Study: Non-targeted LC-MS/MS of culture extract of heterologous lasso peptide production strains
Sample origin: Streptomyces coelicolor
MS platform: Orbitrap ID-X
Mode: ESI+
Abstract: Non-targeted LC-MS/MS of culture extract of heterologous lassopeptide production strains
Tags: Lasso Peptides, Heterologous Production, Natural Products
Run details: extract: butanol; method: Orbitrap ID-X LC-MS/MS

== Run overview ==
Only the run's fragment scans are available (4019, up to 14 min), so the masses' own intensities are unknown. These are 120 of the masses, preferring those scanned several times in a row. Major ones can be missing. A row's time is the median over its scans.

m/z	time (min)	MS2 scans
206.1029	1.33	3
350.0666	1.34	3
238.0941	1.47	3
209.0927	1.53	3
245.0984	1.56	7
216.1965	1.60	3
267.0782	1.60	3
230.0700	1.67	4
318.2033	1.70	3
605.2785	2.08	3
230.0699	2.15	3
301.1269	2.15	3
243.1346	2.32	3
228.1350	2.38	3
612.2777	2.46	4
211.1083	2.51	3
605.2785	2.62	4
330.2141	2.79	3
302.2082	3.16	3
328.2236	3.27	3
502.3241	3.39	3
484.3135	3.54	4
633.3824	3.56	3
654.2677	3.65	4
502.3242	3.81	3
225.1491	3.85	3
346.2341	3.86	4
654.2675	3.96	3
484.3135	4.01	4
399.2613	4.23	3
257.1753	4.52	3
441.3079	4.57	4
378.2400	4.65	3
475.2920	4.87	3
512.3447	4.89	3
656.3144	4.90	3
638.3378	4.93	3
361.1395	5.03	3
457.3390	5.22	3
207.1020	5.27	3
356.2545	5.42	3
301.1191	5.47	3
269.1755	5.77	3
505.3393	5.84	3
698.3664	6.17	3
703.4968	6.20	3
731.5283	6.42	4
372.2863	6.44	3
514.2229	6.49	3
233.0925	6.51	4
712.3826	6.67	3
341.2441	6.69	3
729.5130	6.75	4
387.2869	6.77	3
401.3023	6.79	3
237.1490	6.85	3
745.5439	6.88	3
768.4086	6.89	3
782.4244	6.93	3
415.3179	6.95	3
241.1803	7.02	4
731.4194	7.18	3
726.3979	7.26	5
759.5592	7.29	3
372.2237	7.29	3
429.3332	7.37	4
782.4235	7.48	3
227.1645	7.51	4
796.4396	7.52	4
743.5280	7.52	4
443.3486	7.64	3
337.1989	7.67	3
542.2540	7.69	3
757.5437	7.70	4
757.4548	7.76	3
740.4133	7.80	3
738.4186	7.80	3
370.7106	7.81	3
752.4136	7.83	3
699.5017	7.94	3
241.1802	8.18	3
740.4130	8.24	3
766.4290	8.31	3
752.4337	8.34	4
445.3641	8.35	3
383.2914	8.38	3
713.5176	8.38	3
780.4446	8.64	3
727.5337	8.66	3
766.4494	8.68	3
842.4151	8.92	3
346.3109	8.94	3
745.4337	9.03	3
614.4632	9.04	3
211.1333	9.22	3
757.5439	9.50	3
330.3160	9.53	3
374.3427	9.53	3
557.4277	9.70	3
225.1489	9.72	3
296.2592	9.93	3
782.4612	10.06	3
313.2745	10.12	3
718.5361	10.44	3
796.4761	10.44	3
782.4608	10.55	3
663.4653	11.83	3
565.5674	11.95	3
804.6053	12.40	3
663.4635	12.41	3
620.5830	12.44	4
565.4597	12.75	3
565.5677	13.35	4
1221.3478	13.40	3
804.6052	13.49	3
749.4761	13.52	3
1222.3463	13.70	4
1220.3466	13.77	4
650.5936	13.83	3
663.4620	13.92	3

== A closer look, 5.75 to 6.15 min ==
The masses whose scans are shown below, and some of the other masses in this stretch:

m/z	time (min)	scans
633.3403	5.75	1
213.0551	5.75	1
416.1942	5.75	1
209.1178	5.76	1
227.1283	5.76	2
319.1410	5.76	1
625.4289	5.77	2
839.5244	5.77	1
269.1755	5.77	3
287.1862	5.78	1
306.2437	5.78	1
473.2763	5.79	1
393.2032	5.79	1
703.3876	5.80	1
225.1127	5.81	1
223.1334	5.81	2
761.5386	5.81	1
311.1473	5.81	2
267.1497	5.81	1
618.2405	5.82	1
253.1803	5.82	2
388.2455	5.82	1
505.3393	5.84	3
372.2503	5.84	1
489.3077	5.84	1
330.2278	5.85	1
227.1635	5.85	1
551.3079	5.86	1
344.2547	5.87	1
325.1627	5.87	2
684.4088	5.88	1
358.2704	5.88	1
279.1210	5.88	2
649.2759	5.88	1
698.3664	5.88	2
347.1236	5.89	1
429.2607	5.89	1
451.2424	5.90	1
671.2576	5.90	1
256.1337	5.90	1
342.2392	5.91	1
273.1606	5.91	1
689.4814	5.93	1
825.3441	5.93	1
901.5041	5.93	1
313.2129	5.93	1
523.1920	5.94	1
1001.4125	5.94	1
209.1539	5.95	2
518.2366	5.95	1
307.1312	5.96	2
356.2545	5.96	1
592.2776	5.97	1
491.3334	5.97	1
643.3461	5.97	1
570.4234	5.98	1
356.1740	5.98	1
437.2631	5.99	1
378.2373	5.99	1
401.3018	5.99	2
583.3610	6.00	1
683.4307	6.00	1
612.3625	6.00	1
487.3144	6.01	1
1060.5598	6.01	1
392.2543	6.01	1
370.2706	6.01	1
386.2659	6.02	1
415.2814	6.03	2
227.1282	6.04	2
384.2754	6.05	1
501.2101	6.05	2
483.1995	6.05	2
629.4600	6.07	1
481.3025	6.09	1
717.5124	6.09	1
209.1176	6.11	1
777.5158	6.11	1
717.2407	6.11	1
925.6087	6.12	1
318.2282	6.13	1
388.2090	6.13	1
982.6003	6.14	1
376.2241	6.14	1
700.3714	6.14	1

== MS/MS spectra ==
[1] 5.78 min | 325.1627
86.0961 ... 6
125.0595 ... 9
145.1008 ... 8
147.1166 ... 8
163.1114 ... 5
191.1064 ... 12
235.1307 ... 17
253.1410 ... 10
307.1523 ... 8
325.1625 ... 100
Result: Losses from the precursor: H2O to 307.1523. Fragments with one fitting formula: 147.1166 C11H15+, 145.1008 C11H13+, 86.0961 C5H12N+. Possible markers: 86.0961 (leucine or isoleucine immonium). Formula: undetermined. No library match.

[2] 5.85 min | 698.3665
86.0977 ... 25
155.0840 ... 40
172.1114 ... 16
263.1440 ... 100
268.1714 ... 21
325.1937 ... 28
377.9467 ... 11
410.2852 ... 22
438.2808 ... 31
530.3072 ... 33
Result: Best ion formula, uncertain: C38H48N7O6+. This ion alone may not settle the call.
Peak assignments: 172.1114: C12H14N+; 263.1440: C19H19O+; 410.2852: C30H36N+

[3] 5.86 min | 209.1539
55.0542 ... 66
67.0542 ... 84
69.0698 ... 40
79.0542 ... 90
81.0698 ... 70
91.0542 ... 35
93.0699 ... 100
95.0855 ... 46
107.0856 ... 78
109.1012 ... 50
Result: Composition C13H21O2+; not identified further.
Peak assignments: 55.0542: C4H7+; 67.0542: C5H7+; 69.0698: C5H9+; 79.0542: C6H7+; 81.0698: C6H9+; 91.0542: C7H7+; 93.0699: C7H9+; 95.0855: C7H11+; 107.0856: C8H11+; 109.1012: C8H13+

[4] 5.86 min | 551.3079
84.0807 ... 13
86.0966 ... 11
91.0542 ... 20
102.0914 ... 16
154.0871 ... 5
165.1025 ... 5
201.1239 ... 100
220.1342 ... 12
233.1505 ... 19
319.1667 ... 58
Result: C27H43N4O8+; most likely C27H42N4O8 as [M+H]+. No structure assigned.
Candidates for C27H42N4O8 [M+H]+, with the chance of each: COC(=O)CCC(=O)NCCCCCN(O)C(=O)CCC(=O)NCCCCCN(O)C(=O)Cc1ccccc1, p=12%; O=C(O)CCC(=O)NCCCCCCN(O)C(=O)CCC(=O)NCCCCCN(O)C(=O)Cc1ccccc1, p=4%; something else, p=84%
Peak assignments: 84.0807: C5H10N+; 86.0966: C5H12N+; 91.0542: C7H7+; 102.0914: C5H12NO+; 154.0871: C8H12NO2+; 165.1025: C9H13N2O+; 201.1239: C9H17N2O3+; 220.1342: C13H18NO2+; 233.1505: C10H21N2O4+; 319.1667: C17H23N2O4+

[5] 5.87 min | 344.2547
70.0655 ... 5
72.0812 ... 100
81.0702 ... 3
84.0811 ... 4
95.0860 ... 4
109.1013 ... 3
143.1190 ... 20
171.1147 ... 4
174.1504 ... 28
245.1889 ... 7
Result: Best ion formula, uncertain: C17H34N3O4+. This spectrum alone may not be enough to confirm it.
Peak assignments: 70.0655: C4H8N+; 72.0812: C4H10N+; 84.0811: C5H10N+

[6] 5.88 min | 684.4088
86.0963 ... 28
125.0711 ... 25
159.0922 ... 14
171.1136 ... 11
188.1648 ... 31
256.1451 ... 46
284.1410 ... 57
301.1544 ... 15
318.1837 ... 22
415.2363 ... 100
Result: Best ion formula, uncertain: C35H54N7O7+.
Peak assignments: 86.0963: C5H12N+; 125.0711: C6H9N2O+; 159.0922: C10H11N2+; 171.1136: C8H15N2O2+; 188.1648: C10H22NO2+; 256.1451: C15H18N3O+; 284.1410: C18H20O3+•; 301.1544: C17H21N2O3+

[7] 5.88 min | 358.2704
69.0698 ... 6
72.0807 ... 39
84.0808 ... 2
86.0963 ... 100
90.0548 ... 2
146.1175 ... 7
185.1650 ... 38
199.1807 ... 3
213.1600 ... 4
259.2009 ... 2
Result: C18H36N3O4+; most likely C18H35N3O4 as [M+H]+. No structure assigned. Class: Polypeptides.
Peak assignments: 69.0698: C5H9+; 72.0807: C4H10N+; 86.0963: C5H12N+; 146.1175: C7H16NO2+; 185.1650: C10H21N2O+; 213.1600: C11H21N2O2+

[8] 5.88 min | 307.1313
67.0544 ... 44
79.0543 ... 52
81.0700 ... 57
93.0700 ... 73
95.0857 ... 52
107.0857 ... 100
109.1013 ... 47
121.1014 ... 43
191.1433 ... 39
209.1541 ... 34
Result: Losses from the precursor: H3PO4 to 209.1541. Fragments with one fitting formula: 121.1014 C9H13+, 109.1013 C8H13+, 107.0857 C8H11+, 95.0857 C7H11+, 93.0700 C7H9+, 81.0700 C6H9+, 79.0543 C6H7+, 67.0544 C5H7+. Tentative formulas, best first: C13H24O6P+ 0.42. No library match.

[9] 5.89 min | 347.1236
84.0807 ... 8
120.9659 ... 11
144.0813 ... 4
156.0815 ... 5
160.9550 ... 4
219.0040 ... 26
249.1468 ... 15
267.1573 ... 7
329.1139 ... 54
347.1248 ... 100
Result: Losses from the precursor: HPO3 to 267.1573, H3PO4 to 249.1468. Fragments with one fitting formula: 156.0815 C11H10N+, 144.0813 C10H10N+, 84.0807 C5H10N+. Possible markers: 84.0807 (lysine or pipecolate immonium). Formula: undetermined. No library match.

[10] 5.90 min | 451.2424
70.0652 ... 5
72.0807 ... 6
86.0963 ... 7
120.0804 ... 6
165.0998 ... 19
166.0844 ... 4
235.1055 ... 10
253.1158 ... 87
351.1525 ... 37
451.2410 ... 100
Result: Fragments with one fitting formula: 120.0804 C8H10N+, 86.0963 C5H12N+, 72.0807 C4H10N+, 70.0652 C4H8N+. Formula: undetermined. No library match.

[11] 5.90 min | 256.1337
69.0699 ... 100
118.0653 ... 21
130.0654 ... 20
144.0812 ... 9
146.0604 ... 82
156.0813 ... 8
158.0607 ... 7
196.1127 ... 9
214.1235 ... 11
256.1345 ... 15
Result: Composition C16H18NO2+; not identified further. Class: Indoles and derivatives.
Peak assignments: 69.0699: C5H9+; 118.0653: C8H8N+; 130.0654: C9H8N+; 144.0812: C10H10N+; 146.0604: C9H8NO+; 156.0813: C11H10N+; 158.0607: C10H8NO+ (loss of C6H10O); 196.1127: C14H14N+ (loss of C2H4O2); 214.1235: C14H16NO+ (loss of C2H2O); 256.1345: C16H18NO2+ precursor

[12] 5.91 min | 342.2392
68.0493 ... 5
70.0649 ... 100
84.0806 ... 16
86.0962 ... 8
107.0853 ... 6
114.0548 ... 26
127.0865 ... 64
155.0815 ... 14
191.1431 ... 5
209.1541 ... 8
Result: C17H32N3O4+; most likely C17H31N3O4 as [M+H]+. No structure assigned. Class: Polypeptides.
Peak assignments: 68.0493: C4H6N+; 70.0649: C4H8N+; 84.0806: C5H10N+; 86.0962: C5H12N+; 107.0853: C8H11+; 114.0548: C5H8NO2+; 127.0865: C6H11N2O+; 155.0815: C7H11N2O2+; 191.1431: C13H19O+; 209.1541: C13H21O2+

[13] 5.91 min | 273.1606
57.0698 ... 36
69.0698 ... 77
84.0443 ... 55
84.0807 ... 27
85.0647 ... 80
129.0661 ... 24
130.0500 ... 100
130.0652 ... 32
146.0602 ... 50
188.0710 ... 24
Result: Best ion formula, uncertain: C16H21N2O2+. This ion alone may not settle the call.
Peak assignments: 57.0698: C4H9+; 69.0698: C5H9+; 84.0443: C4H6NO+; 84.0807: C5H10N+; 85.0647: C5H9O+; 129.0661: C5H9N2O2+; 130.0652: C9H8N+; 146.0602: C9H8NO+; 188.0710: C11H10NO2+ (loss of C5H11N)

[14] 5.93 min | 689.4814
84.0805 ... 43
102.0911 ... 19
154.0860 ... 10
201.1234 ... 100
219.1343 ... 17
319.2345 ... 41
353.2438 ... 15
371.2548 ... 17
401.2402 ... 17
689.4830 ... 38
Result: Best ion formula, uncertain: C33H65N6O9+.
Peak assignments: 84.0805: C5H10N+; 102.0911: C5H12NO+; 154.0860: C8H12NO2+; 201.1234: C9H17N2O3+; 219.1343: C9H19N2O4+; 319.2345: C14H31N4O4+; 401.2402: C18H33N4O6+; 689.4830: C33H65N6O9+ precursor

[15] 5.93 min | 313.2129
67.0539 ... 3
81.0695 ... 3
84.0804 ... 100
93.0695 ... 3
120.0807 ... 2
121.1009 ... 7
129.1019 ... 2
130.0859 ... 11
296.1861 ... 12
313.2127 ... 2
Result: Composition C16H29N2O4+; not identified further.
Peak assignments: 84.0804: C5H10N+; 121.1009: C9H13+; 130.0859: C6H12NO2+; 296.1861: C16H26NO4+ (loss of NH3); 313.2127: C16H29N2O4+ precursor

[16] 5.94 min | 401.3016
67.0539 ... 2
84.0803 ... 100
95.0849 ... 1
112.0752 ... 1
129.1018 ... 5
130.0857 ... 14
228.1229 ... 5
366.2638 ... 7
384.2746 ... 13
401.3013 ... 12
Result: Composition C21H41N2O5+; not identified further. Class: Carboxylic acids and derivatives.
Peak assignments: 84.0803: C5H10N+; 129.1018: C6H13N2O+; 130.0857: C6H12NO2+; 228.1229: C11H18NO4+; 366.2638: C21H36NO4+ (loss of H2O + NH3); 384.2746: C21H38NO5+ (loss of NH3); 401.3013: C21H41N2O5+ precursor

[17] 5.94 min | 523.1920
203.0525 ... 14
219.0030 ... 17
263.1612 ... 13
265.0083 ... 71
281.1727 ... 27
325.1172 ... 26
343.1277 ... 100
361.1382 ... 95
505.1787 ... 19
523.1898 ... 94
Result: Losses from the precursor: C6H10O5 to 361.1382, C6H12O6 to 343.1277. Formula: undetermined. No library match.

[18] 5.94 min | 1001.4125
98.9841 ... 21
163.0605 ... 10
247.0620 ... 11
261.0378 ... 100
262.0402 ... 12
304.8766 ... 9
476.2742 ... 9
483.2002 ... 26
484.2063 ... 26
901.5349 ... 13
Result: Formula: undetermined. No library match.

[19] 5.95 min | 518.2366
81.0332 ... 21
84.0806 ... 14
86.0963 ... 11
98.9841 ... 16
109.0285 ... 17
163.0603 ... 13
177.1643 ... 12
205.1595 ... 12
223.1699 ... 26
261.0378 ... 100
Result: Best ion formula, uncertain: C25H37NNaO9+. This ion alone may not settle the call.
Peak assignments: 81.0332: C5H5O+; 84.0806: C5H10N+; 86.0963: C5H12N+; 109.0285: C6H5O2+; 163.0603: C6H11O5+; 177.1643: C13H21+; 205.1595: C14H21O+; 223.1699: C14H23O2+; 261.0378: C11H10NaO6+

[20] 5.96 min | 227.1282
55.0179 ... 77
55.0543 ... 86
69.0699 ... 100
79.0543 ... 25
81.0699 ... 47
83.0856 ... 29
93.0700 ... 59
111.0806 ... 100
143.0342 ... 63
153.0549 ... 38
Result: Composition C12H19O4+; not identified further.
Peak assignments: 55.0179: C3H3O+; 55.0543: C4H7+; 69.0699: C5H9+; 79.0543: C6H7+; 81.0699: C6H9+; 83.0856: C6H11+; 93.0700: C7H9+; 111.0806: C7H11O+; 143.0342: C6H7O4+ (loss of C6H12); 153.0549: C8H9O3+ (loss of C4H10O)

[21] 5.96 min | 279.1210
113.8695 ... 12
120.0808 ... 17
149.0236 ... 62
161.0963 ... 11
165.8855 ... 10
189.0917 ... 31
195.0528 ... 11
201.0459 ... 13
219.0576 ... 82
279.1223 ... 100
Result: Fragments with one fitting formula: 120.0808 C8H10N+. Possible markers: 120.0808 (phenylalanine immonium). Formula: undetermined. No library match.

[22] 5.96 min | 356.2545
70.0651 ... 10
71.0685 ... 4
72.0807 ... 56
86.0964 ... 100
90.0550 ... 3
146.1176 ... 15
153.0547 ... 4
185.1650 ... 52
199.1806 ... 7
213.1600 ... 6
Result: C18H34N3O4+; most likely C18H33N3O4 as [M+H]+. No structure assigned. Class: Carboxylic acids and derivatives.
Peak assignments: 70.0651: C4H8N+; 72.0807: C4H10N+; 86.0964: C5H12N+; 146.1176: C7H16NO2+; 185.1650: C10H21N2O+; 199.1806: C11H23N2O+; 213.1600: C11H21N2O2+

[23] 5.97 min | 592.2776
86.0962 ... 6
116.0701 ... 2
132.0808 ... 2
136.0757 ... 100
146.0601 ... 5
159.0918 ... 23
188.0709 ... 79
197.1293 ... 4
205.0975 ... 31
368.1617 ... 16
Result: C31H38N5O7+; most likely C31H37N5O7 as [M+H]+. No structure assigned.
Peak assignments: 86.0962: C5H12N+; 136.0757: C8H10NO+; 146.0601: C9H8NO+; 159.0918: C10H11N2+; 188.0709: C11H10NO2+; 197.1293: C10H17N2O2+; 205.0975: C11H13N2O2+; 368.1617: C20H22N3O4+

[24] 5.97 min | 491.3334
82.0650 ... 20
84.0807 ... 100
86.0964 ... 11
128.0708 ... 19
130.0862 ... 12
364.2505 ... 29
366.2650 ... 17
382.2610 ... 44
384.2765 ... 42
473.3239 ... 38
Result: Fragments with one fitting formula: 130.0862 C6H12NO2+, 128.0708 C6H10NO2+, 86.0964 C5H12N+, 84.0807 C5H10N+, 82.0650 C5H8N+. Possible markers: 84.0807 (lysine or pipecolate immonium). Formula: undetermined. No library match.

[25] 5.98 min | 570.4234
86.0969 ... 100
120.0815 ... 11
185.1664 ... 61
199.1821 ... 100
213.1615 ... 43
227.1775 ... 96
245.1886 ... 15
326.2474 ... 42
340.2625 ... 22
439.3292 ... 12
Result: Fragments with one fitting formula: 120.0815 C8H10N+, 86.0969 C5H12N+. Possible markers: 86.0969 (leucine or isoleucine immonium). Formula: undetermined. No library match.

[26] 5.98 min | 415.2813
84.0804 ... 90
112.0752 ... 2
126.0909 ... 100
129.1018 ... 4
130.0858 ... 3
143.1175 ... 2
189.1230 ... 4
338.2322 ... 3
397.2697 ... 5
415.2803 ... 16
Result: Best formula C21H38N2O6 as [M+H]+; not identified further.
Peak assignments: 84.0804: C5H10N+; 126.0909: C7H12NO+; 129.1018: C6H13N2O+; 397.2697: C21H37N2O5+ (loss of H2O); 415.2803: C21H39N2O6+ precursor

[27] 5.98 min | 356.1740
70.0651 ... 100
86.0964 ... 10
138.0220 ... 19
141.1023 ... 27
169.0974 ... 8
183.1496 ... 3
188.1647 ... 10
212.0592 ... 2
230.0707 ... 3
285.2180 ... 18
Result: Fragments with one fitting formula: 169.0974 C8H13N2O2+, 141.1023 C7H13N2O+, 86.0964 C5H12N+, 70.0651 C4H8N+. Possible markers: 70.0651 (proline immonium). Formula: undetermined. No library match.

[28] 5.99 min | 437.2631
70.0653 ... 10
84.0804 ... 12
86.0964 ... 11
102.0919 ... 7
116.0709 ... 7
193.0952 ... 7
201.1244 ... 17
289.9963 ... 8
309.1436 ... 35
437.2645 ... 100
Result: Comes out with scan 26, and the two masses fit one molecule, C21H38N2O6, as [M+H]+ there and [M+Na]+ here. From this scan alone: Fragments with one fitting formula: 116.0709 C5H10NO2+, 102.0919 C5H12NO+, 86.0964 C5H12N+, 84.0804 C5H10N+, 70.0653 C4H8N+. Possible markers: 86.0964 (leucine or isoleucine immonium), 84.0804 (lysine or pipecolate immonium), 70.0653 (proline immonium). Formula: undetermined. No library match.

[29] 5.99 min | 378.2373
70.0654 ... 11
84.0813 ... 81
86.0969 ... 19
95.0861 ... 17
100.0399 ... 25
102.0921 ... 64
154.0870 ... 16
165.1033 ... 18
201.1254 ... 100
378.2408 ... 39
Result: Appears at about the same time as scan 22, and together they fit one molecule, C18H33N3O4, as [M+H]+ there and [M+Na]+ here. That would make the ion C18H33N3NaO4+.
Peak assignments: 70.0654: C4H8N+; 84.0813: C5H10N+; 86.0969: C5H12N+; 95.0861: C7H11+; 100.0399: C4H6NO2+; 102.0921: C5H12NO+; 154.0870: C8H12NO2+; 165.1033: C9H13N2O+; 201.1254: C12H18NaO+; 378.2408: C18H33N3NaO4+ precursor

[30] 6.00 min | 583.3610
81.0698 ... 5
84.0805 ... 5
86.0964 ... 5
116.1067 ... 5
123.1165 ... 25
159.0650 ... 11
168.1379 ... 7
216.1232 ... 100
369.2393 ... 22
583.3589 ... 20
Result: Fragments with one fitting formula: 123.1165 C9H15+. Tentative formulas, best first: C30H51N2O9+ 0.17. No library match.

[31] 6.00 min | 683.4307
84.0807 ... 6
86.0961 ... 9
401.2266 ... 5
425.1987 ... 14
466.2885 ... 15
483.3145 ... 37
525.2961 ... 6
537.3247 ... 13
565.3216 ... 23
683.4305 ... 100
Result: Fragments with one fitting formula: 86.0961 C5H12N+, 84.0807 C5H10N+. Possible markers: 86.0961 (leucine or isoleucine immonium), 84.0807 (lysine or pipecolate immonium). Formula: undetermined. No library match.

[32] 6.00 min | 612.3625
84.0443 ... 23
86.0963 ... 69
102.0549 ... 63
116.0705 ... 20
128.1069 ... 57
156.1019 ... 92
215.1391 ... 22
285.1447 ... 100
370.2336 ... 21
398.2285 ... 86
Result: C29H50N5O9+; most likely C29H49N5O9 as [M+H]+. No structure assigned. Class: Carboxylic acids and derivatives.
Peak assignments: 84.0443: C4H6NO+; 86.0963: C5H12N+; 102.0549: C4H8NO2+; 116.0705: C5H10NO2+; 128.1069: C7H14NO+; 156.1019: C8H14NO2+; 215.1391: C10H19N2O3+; 285.1447: C13H21N2O5+; 370.2336: C18H32N3O5+; 398.2285: C19H32N3O6+

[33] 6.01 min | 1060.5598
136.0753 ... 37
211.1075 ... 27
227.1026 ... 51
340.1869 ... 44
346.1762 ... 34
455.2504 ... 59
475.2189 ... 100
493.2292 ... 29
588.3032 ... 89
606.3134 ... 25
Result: Best ion formula, uncertain: C54H82N3O18+. This ion alone may not settle the call.
Peak assignments: 136.0753: C8H10NO+; 211.1075: C10H15N2O3+; 227.1026: C10H15N2O4+; 340.1869: C16H26N3O5+; 346.1762: C18H24N3O4+; 588.3032: C28H46NO12+; 606.3134: C28H48NO13+

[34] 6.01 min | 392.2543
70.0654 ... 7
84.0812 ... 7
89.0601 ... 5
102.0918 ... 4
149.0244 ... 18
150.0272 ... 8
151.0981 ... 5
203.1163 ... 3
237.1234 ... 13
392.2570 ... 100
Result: Fragments with one fitting formula: 151.0981 C7H11N4+, 102.0918 C5H12NO+, 89.0601 C4H9O2+, 84.0812 C5H10N+, 70.0654 C4H8N+. Possible markers: 89.0601 (polyethylene glycol unit), 84.0812 (lysine or pipecolate immonium), 70.0654 (proline immonium). Formula: undetermined. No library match.

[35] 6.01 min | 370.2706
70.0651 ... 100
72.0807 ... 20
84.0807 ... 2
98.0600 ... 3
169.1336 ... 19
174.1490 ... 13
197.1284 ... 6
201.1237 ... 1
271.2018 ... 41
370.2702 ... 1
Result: C19H36N3O4+; most likely C19H35N3O4 as [M+H]+. No structure assigned.
Peak assignments: 70.0651: C4H8N+; 72.0807: C4H10N+; 169.1336: C9H17N2O+; 174.1490: C9H20NO2+; 197.1284: C10H17N2O2+; 271.2018: C14H27N2O3+ (loss of C5H9NO); 370.2702: C19H36N3O4+ precursor

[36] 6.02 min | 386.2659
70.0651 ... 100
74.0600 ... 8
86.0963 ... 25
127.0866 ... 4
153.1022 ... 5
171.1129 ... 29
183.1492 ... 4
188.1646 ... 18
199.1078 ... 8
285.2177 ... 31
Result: C19H36N3O5+; most likely C19H35N3O5 as [M+H]+. No structure assigned.
Candidates for C19H35N3O5 [M+H]+, with the chance of each: COC(=O)C(CC(C)C)NC(=O)C1CCCN1C(=O)C(O)C(N)CC(C)C, p=23%; CCC(C)C(NC(=O)C1CCCN1C(=O)C(O)C(N)CC(C)C)C(=O)OC, p=7%; something else, p=70%
Peak assignments: 70.0651: C4H8N+; 74.0600: C3H8NO+; 86.0963: C5H12N+; 127.0866: C6H11N2O+; 153.1022: C8H13N2O+; 171.1129: C8H15N2O2+; 183.1492: C10H19N2O+; 188.1646: C10H22NO2+; 199.1078: C9H15N2O3+; 285.2177: C15H29N2O3+

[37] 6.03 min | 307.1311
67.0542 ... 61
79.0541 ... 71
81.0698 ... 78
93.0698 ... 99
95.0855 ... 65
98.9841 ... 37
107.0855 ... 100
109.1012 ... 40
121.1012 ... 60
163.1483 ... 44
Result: Best ion formula, uncertain: C15H24KO4+. This ion alone may not settle the call.
Peak assignments: 67.0542: C5H7+; 79.0541: C6H7+; 81.0698: C6H9+; 93.0698: C7H9+; 95.0855: C7H11+; 98.9841: C2H4KO2+; 107.0855: C8H11+; 109.1012: C8H13+; 121.1012: C9H13+; 163.1483: C12H19+

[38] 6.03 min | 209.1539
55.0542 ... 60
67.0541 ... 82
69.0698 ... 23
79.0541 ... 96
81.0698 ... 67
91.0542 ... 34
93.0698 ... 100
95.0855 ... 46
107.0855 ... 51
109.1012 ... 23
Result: Composition C13H21O2+; not identified further.
Peak assignments: 55.0542: C4H7+; 67.0541: C5H7+; 69.0698: C5H9+; 79.0541: C6H7+; 81.0698: C6H9+; 91.0542: C7H7+; 93.0698: C7H9+; 95.0855: C7H11+; 107.0855: C8H11+; 109.1012: C8H13+

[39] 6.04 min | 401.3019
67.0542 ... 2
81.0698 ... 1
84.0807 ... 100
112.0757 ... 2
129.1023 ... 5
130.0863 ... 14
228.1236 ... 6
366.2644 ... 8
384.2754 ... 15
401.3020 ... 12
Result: C21H41N2O5+; most likely C21H40N2O5 as [M+H]+. No structure assigned. Class: Carboxylic acids and derivatives.
Candidates for C21H40N2O5 [M+H]+, with the chance of each: NCCCCC(NC(=O)CCCCCCCCCCCCCC(=O)O)C(=O)O (in silico), p=13%; CCCCCCCCCCCC(=O)OCCC(=O)NC(CCCCN)C(=O)O (in silico), p=3%; something else, p=84%
Peak assignments: 84.0807: C5H10N+; 129.1023: C6H13N2O+; 130.0863: C6H12NO2+; 228.1236: C11H18NO4+; 366.2644: C21H36NO4+ (loss of H2O + NH3); 384.2754: C21H38NO5+ (loss of NH3); 401.3020: C21H41N2O5+ precursor

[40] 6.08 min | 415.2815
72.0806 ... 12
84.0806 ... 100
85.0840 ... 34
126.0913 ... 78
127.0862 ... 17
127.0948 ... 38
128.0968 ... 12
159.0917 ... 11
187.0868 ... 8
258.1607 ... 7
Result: Fragments with one fitting formula: 159.0917 C10H11N2+, 126.0913 C7H12NO+, 84.0806 C5H10N+, 72.0806 C4H10N+. Possible markers: 84.0806 (lysine or pipecolate immonium). Formula: undetermined. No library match.

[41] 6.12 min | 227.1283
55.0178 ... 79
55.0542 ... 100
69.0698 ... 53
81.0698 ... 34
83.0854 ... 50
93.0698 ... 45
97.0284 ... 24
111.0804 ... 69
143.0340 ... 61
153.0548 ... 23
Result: Composition C12H19O4+; not identified further.
Peak assignments: 55.0178: C3H3O+; 55.0542: C4H7+; 69.0698: C5H9+; 81.0698: C6H9+; 83.0854: C6H11+; 93.0698: C7H9+; 97.0284: C5H5O2+; 111.0804: C7H11O+; 143.0340: C6H7O4+ (loss of C6H12); 153.0548: C8H9O3+ (loss of C4H10O)

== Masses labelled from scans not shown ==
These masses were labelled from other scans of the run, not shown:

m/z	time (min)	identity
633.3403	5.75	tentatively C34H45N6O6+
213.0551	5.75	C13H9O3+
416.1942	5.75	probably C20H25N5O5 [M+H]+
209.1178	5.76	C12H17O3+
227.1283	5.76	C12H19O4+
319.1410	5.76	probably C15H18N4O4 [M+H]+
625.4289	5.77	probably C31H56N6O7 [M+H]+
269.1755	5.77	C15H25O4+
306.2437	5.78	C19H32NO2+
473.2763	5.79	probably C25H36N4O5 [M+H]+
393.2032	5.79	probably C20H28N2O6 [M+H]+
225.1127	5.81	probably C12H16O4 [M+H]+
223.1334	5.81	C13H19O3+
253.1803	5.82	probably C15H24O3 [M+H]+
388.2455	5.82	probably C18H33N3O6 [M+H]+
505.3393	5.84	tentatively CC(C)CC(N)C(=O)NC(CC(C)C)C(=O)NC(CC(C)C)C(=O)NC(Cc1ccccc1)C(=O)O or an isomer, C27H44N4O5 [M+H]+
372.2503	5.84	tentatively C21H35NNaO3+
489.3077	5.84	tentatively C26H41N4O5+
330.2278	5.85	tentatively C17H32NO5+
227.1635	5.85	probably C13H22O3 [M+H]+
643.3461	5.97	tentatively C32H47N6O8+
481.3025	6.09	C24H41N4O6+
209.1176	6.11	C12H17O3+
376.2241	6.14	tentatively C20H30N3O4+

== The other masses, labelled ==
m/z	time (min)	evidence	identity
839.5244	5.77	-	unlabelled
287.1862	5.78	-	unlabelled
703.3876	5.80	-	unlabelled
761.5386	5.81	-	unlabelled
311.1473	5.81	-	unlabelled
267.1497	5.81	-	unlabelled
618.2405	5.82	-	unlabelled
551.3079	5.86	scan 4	probably C27H42N4O8 [M+H]+
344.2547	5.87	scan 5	tentatively C17H34N3O4+
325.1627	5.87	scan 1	unlabelled
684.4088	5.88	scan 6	tentatively C35H54N7O7+
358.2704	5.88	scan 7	probably C18H35N3O4 [M+H]+
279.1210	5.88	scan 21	unlabelled
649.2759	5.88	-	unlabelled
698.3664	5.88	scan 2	tentatively C38H48N7O6+
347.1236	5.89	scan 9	unlabelled
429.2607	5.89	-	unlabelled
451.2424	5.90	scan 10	unlabelled
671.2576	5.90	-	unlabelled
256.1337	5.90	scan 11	C16H18NO2+
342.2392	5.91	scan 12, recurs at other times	probably C17H31N3O4 [M+H]+ (perhaps background, or a peak's tail)
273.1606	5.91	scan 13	tentatively C16H21N2O2+
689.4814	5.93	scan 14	tentatively C33H65N6O9+
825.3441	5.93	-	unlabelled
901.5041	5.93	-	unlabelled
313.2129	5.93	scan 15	C16H29N2O4+
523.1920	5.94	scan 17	unlabelled
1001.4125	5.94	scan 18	unlabelled
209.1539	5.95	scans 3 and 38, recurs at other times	C13H21O2+ (perhaps background, or a peak's tail)
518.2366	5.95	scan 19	tentatively C25H37NNaO9+
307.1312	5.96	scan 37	tentatively C15H24KO4+
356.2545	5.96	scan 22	probably C18H33N3O4 [M+H]+
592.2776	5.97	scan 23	probably C31H37N5O7 [M+H]+
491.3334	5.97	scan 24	unlabelled
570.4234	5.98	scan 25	unlabelled
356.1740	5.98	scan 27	unlabelled
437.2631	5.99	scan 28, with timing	probably [M+Na]+ of the molecule that gives 415.2814 (C21H38N2O6)
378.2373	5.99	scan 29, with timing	probably [M+Na]+ of the molecule that gives 356.2545 (C18H33N3O4)
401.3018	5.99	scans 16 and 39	probably C21H40N2O5 [M+H]+
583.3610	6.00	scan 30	unlabelled
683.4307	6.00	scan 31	unlabelled
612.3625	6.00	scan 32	probably C29H49N5O9 [M+H]+
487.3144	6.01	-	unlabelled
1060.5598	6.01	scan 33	tentatively C54H82N3O18+
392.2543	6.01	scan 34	unlabelled
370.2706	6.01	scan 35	probably C19H35N3O4 [M+H]+
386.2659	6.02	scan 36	probably C19H35N3O5 [M+H]+
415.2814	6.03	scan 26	probably C21H38N2O6 [M+H]+
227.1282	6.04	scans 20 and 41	C12H19O4+
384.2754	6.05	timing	probably [M+H-NH3]+ of the molecule that gives 401.3018 (C21H40N2O5)
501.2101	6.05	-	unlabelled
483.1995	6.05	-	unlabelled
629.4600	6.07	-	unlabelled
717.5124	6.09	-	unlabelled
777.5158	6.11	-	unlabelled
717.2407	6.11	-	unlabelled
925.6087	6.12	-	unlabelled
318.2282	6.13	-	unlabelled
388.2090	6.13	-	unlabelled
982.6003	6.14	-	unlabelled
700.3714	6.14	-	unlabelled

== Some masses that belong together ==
- At 5.96 min, 2 masses probably come from one molecule, C18H33N3O4: 356.2545 [M+H]+ and 378.2373 [M+Na]+.
- At 5.99 min, 2 masses probably come from one molecule, C21H40N2O5: 401.3018 [M+H]+ and 384.2754 [M+H-NH3]+.
- At 6.03 min, 2 masses probably come from one molecule, C21H38N2O6: 415.2814 [M+H]+ and 437.2631 [M+Na]+.